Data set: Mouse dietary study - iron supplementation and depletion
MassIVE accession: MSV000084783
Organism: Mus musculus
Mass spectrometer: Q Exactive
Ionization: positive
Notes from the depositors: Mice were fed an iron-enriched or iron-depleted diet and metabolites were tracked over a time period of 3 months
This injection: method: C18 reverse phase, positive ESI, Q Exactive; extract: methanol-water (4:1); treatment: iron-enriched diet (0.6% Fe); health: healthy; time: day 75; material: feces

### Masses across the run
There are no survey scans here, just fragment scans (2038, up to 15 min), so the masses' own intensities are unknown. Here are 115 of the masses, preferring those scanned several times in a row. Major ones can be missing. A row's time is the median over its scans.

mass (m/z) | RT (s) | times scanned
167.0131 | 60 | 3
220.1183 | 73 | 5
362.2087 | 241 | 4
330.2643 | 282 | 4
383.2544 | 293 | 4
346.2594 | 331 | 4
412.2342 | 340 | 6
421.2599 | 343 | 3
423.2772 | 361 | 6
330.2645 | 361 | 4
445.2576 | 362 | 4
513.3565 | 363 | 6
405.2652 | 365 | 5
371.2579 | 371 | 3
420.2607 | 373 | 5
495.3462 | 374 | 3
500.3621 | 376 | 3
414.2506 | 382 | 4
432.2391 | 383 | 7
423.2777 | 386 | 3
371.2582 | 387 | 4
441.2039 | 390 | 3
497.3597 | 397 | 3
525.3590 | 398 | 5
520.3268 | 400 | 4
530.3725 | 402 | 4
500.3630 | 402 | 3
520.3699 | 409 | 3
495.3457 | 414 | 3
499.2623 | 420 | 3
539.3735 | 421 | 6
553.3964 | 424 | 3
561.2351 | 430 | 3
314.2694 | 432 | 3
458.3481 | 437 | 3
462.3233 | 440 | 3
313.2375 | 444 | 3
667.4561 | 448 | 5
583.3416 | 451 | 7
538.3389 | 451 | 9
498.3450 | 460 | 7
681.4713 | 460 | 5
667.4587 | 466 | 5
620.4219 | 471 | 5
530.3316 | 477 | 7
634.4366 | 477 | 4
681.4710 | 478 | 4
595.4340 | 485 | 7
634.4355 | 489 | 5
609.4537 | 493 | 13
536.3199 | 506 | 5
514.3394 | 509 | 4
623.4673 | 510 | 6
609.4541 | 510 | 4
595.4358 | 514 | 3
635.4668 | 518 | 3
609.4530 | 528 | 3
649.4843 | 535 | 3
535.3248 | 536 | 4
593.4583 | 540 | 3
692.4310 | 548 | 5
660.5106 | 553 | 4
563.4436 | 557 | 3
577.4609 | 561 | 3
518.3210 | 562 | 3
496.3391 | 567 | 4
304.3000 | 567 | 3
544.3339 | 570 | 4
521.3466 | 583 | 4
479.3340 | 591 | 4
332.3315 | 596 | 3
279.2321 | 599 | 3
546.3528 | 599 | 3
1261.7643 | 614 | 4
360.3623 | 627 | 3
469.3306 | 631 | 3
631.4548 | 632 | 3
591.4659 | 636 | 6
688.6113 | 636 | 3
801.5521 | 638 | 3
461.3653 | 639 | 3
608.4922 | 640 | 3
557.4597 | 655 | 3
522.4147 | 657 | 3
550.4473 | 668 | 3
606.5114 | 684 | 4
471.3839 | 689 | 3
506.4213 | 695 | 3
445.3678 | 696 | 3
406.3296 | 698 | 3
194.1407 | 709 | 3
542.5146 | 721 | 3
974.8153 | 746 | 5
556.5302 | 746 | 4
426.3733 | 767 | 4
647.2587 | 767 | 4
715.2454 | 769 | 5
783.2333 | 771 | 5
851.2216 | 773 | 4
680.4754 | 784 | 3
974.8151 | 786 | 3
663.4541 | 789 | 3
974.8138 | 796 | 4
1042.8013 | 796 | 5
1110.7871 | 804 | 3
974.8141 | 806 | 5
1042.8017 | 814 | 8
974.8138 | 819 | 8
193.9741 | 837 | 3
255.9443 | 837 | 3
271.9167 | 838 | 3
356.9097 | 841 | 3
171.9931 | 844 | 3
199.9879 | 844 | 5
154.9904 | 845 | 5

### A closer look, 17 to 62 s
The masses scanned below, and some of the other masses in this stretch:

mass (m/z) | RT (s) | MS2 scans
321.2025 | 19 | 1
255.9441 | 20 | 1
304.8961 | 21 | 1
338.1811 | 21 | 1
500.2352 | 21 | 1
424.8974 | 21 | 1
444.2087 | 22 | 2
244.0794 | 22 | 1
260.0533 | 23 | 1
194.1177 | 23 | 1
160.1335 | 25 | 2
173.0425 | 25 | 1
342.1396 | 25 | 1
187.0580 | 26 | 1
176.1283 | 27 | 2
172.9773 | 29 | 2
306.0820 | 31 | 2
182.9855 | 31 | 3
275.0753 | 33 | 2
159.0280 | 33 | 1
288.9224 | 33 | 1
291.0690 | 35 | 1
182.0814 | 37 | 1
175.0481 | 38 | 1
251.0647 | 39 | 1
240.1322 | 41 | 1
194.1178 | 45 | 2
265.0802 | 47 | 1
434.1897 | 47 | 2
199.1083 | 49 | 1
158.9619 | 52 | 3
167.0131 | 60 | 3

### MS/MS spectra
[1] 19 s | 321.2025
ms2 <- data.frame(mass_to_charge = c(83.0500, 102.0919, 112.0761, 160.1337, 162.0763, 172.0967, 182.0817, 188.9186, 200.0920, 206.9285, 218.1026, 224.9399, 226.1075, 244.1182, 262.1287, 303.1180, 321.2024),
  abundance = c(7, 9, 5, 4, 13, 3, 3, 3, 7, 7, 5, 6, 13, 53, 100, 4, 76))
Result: Losses from the precursor: C3H9N to 262.1287. Fragments with one fitting formula: 112.0761 C6H10NO+, 102.0919 C5H12NO+, 83.0500 C5H7O+. Formula candidates: C14H29N2O6+ 0.47. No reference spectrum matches.

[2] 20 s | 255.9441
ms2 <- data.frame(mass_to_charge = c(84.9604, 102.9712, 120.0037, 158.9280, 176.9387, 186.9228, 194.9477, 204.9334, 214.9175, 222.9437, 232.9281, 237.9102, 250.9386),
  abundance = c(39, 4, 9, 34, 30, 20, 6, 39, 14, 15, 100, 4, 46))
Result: Likely inorganic or metal-containing ion.

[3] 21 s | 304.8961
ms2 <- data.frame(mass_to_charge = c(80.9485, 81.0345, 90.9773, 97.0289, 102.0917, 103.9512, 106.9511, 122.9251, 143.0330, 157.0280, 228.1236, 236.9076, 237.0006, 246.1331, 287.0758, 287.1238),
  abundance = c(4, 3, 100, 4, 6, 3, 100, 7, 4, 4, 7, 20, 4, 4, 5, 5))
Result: Likely inorganic or metal-containing ion.

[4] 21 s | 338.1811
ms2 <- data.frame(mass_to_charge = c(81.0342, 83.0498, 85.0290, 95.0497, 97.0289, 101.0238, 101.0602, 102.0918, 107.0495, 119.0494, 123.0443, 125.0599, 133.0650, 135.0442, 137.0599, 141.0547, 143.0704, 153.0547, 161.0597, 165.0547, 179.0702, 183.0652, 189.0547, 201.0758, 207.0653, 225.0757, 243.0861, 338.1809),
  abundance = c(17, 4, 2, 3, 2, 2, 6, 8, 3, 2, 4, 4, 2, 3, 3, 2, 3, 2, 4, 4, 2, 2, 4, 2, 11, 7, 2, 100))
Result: Fragments with one fitting formula: 107.0495 C7H7O+, 102.0918 C5H12NO+, 101.0602 C5H9O2+, 101.0238 C4H5O3+, 97.0289 C5H5O2+, 95.0497 C6H7O+, 85.0290 C4H5O2+, 83.0498 C5H7O+, 81.0342 C5H5O+. No confident formula. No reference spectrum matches.

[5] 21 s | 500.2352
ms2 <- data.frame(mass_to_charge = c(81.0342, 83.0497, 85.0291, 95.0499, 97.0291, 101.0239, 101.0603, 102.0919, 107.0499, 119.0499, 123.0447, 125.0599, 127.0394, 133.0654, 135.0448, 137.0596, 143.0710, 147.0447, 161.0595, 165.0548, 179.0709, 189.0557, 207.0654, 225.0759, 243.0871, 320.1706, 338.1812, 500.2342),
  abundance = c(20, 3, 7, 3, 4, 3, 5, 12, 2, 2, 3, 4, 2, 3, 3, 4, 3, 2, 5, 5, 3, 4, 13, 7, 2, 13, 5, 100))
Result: Losses from the precursor: C6H10O5 to 338.1812, C6H12O6 to 320.1706. Fragments with one fitting formula: 143.0710 C7H11O3+, 127.0394 C6H7O3+, 123.0447 C7H7O2+, 107.0499 C7H7O+, 102.0919 C5H12NO+, 101.0603 C5H9O2+, 101.0239 C4H5O3+, 97.0291 C5H5O2+, 95.0499 C6H7O+, 85.0291 C4H5O2+, 83.0497 C5H7O+, 81.0342 C5H5O+. No confident formula. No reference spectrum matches.

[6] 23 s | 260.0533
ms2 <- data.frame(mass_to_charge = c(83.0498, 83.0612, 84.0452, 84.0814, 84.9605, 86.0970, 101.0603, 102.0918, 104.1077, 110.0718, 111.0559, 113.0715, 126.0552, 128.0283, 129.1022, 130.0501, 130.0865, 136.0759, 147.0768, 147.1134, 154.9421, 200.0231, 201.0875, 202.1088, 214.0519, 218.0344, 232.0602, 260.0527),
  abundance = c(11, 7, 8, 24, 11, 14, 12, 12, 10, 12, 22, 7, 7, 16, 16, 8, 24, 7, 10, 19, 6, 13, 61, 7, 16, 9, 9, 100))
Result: Losses from the precursor: CO to 232.0602. Fragments with one fitting formula: 130.0501 C5H8NO3+, 113.0715 C5H9N2O+, 111.0559 C5H7N2O+, 104.1077 C5H14NO+, 102.0918 C5H12NO+, 101.0603 C5H9O2+, 84.0452 C4H6NO+, 83.0612 C4H7N2+, 83.0498 C5H7O+. Commonly read as 104.1077 (choline), though other structures fit. No confident formula. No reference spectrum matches.

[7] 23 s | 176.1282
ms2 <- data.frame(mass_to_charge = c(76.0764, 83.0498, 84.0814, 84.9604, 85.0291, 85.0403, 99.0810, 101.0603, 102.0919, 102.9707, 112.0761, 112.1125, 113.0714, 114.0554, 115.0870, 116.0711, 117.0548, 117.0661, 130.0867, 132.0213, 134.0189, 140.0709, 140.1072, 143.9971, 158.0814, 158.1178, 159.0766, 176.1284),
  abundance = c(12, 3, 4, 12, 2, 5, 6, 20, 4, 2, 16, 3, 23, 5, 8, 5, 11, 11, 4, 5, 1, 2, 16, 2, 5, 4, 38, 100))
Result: C8H18NO3+; most likely C8H17NO3 as [M+H]+. No structure assigned.

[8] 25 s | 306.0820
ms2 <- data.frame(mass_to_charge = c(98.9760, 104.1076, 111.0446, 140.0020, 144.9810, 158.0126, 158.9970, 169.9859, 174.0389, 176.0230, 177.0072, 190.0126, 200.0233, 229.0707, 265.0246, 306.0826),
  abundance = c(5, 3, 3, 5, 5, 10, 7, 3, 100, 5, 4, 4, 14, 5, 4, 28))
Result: Reads as calcium adduct ion (CaC11H22O5S+).

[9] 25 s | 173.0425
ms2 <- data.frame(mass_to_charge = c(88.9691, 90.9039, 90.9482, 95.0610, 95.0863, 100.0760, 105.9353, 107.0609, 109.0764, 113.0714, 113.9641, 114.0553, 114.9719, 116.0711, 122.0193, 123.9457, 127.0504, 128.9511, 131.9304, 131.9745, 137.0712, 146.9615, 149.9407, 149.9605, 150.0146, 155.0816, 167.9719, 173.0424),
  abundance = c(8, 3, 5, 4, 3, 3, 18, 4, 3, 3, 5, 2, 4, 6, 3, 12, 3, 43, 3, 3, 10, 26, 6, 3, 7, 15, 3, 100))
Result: Fragments with one fitting formula: 127.0504 C5H7N2O2+. No confident formula. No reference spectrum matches.

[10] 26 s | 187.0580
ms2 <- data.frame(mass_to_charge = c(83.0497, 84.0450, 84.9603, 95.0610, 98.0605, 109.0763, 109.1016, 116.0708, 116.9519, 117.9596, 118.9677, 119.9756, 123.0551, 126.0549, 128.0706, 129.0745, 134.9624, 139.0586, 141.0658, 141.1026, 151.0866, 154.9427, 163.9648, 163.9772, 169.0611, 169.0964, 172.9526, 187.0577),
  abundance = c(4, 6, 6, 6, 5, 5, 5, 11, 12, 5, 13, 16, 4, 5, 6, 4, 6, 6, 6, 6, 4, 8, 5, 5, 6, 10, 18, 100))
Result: Ion formula probably C6H12NaO5+.

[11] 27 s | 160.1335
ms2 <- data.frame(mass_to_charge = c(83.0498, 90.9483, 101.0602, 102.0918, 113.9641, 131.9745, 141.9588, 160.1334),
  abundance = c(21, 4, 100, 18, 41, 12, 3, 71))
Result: Ion formula probably C8H18NO2+.
Ranked candidates for C8H18NO2 [M]+: (2-hydroxy-4-oxopentyl)-trimethylazanium, CC(=O)CC(O)C[N+](C)(C)C 0.41; none of these 0.59
Peak formulas, by exact mass: 160.1334 precursor; 102.0918 C5H12NO+ (C3H6O lost); 101.0602 C5H9O2+ (C3H9N lost); 83.0498 C5H7O+

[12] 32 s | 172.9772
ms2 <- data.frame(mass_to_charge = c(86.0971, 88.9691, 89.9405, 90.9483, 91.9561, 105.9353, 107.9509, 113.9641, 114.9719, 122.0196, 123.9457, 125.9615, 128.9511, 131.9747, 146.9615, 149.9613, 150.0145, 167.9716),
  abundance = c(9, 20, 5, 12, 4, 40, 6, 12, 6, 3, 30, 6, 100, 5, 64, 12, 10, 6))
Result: Likely inorganic or metal-containing ion.

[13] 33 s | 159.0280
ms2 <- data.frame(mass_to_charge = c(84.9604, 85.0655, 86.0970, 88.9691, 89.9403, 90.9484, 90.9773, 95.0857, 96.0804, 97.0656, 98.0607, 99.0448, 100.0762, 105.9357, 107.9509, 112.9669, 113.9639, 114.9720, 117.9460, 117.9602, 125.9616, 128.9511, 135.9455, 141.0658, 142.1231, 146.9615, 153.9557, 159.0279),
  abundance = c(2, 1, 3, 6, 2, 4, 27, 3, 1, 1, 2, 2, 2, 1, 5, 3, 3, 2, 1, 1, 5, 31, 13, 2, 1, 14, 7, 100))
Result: Likely inorganic or metal-containing ion.

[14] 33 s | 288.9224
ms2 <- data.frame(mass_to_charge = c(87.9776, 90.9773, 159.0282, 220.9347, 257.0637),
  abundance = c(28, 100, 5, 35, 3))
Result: Likely inorganic or metal-containing ion. A better scan would help confirm this.

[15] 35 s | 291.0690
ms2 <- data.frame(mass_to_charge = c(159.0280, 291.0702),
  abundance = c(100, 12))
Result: Likely Inosine, O=c1nc[nH]c2c1ncn2C1OC(CO)C(O)C1O (C10H12N4O5, [M+Na]+). Likely class: Purine nucleosides.
Ranked candidates for C10H12N4O5 [M+Na]+: Inosine, O=c1nc[nH]c2c1ncn2C1OC(CO)C(O)C1O 0.78; O=C1N=CN=C2C1C=NN2C1OC(CO)C(O)C1O 0.04; none of these 0.18
Peak formulas, by exact mass: 291.0702 precursor; 159.0280 C5H4N4NaO+

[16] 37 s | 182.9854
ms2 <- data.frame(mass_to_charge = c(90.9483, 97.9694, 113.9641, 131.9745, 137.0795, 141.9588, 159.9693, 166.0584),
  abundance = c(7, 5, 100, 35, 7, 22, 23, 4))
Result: Likely inorganic or metal-containing ion.

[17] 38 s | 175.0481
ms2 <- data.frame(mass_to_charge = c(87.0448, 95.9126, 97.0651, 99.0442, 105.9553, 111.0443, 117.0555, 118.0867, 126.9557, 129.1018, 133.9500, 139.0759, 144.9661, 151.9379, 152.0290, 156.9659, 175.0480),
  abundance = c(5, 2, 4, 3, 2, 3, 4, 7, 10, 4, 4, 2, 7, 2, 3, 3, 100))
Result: Ion formula C7H8N2NaO2+; adduct and structure open. This ion alone may not settle the call.

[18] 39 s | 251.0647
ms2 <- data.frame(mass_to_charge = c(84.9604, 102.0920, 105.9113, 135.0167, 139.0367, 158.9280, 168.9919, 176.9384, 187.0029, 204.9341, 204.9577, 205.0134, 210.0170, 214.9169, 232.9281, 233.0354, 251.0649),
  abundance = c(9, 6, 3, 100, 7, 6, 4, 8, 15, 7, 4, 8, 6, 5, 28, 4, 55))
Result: Tentatively deoxyuridine, O=c1ccn(C2CC(O)C(CO)O2)c(=O)[nH]1 (C9H12N2O5, [M+Na]+).
Ranked candidates for C9H12N2O5 [M+Na]+: deoxyuridine, O=c1ccn(C2CC(O)C(CO)O2)c(=O)[nH]1 0.52; none of these 0.48
Peak formulas, by exact mass: 251.0649 precursor; 139.0367 C5H8NaO3+; 135.0167 C4H4N2NaO2+

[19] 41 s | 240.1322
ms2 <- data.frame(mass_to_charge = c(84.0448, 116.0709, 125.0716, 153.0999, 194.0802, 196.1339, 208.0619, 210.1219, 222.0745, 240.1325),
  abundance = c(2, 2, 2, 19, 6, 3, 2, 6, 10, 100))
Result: Losses from the precursor: CH2O to 210.1219. Fragments with one fitting formula: 116.0709 C5H10NO2+, 84.0448 C4H6NO+. No confident formula. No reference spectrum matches.

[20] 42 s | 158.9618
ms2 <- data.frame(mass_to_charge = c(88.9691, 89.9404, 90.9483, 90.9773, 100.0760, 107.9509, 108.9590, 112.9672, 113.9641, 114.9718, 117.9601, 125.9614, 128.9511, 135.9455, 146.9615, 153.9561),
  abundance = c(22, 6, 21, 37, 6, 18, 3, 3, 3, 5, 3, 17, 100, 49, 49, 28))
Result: Likely salt cluster ion.

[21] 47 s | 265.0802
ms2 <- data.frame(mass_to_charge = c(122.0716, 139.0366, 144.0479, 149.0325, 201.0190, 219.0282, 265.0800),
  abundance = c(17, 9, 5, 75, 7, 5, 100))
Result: Likely Thymidine, Cc1cn(C2CC(O)C(CO)O2)c(=O)[nH]c1=O (C10H14N2O5, [M+Na]+).
Ranked candidates for C10H14N2O5 [M+Na]+: Thymidine, Cc1cn(C2CC(O)C(CO)O2)c(=O)[nH]c1=O 0.77; none of these 0.23
Peak formulas, by exact mass: 265.0800 precursor; 219.0282 C9H8NaO5+ (CH6N2 lost); 149.0325 C5H6N2NaO2+; 139.0366 C5H8NaO3+

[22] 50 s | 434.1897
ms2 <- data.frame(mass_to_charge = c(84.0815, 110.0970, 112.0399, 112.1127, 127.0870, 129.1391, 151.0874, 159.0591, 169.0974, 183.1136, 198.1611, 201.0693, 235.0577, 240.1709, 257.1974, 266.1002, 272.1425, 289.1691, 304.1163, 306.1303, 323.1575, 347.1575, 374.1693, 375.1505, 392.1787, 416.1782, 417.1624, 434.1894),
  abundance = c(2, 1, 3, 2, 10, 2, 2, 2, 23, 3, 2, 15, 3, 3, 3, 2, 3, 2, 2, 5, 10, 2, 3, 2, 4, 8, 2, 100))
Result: C17H32N5O4S2+; most likely C17H31N5O4S2 as [M+H]+. No structure assigned. Likely class: Carboxylic acids and derivatives.
Peak formulas, by exact mass: 434.1894 precursor; 417.1624 C17H29N4O4S2+ (NH3 lost); 416.1782 C17H30N5O3S2+ (H2O lost); 392.1787 C15H30N5O3S2+ (C2H2O lost); 374.1693 C15H28N5O2S2+ (C2H4O2 lost); 347.1575 C14H27N4O2S2+ (C3H5NO2 lost); 323.1575 C12H27N4O2S2+; 306.1303 C12H24N3O2S2+; 304.1163 C12H22N3O2S2+; 289.1691 C12H25N4O2S+; 272.1425 C12H22N3O2S+; 266.1002 C9H20N3O2S2+; 257.1974 C12H25N4O2+; 240.1709 C12H22N3O2+; 201.0693 C8H13N2O2S+; 198.1611 C10H20N3O+; 183.1136 C9H15N2O2+; 169.0974 C8H13N2O2+; 159.0591 C6H11N2OS+; 151.0874 C8H11N2O+; 129.1391 C7H17N2+; 127.0870 C6H11N2O+; 112.1127 C7H14N+; 112.0399 C5H6NO2+; 110.0970 C7H12N+; 84.0815 C5H10N+

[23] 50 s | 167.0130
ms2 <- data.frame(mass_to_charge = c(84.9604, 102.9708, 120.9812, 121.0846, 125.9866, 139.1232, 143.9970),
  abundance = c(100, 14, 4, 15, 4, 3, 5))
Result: Likely inorganic or metal-containing ion.

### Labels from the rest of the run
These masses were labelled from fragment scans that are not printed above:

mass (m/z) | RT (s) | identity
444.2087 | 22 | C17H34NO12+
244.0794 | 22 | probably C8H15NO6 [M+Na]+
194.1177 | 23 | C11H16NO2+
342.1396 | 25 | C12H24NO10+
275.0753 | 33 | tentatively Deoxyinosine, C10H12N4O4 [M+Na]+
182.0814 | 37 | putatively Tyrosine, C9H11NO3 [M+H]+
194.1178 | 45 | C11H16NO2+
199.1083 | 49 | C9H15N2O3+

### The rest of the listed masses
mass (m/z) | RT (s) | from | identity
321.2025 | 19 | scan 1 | no label
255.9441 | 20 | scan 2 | probably an inorganic or metal-containing ion
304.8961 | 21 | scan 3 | probably an inorganic or metal-containing ion
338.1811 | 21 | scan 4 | no label
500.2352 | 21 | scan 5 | no label
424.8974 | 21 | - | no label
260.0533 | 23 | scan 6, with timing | probably [M+K]+ of the molecule that gives 244.0794 (C8H15NO6)
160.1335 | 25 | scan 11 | tentatively C8H18NO2+
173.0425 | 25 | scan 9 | no label
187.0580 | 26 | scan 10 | tentatively C6H12NaO5+
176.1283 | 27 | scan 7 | probably C8H17NO3 [M+H]+
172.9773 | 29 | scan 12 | probably an inorganic or metal-containing ion
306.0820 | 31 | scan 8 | probably a calcium adduct ion
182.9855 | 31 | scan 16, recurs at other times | probably an inorganic or metal-containing ion (perhaps background, or a peak's tail)
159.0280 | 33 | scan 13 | probably an inorganic or metal-containing ion
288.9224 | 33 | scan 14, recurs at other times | probably an inorganic or metal-containing ion (perhaps background, or a peak's tail)
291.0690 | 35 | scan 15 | likely Inosine, C10H12N4O5 [M+Na]+
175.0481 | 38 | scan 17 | probably C7H8N2NaO2+
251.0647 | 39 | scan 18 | tentatively deoxyuridine, C9H12N2O5 [M+Na]+
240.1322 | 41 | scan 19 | no label
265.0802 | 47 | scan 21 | likely Thymidine, C10H14N2O5 [M+Na]+
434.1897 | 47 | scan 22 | probably C17H31N5O4S2 [M+H]+
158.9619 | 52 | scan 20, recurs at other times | probably a salt cluster ion (perhaps background, or a peak's tail)
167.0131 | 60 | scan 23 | probably an inorganic or metal-containing ion

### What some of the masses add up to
- At 22 s, 2 masses probably come from one molecule, C8H15NO6: 244.0794 [M+Na]+ and 260.0533 [M+K]+.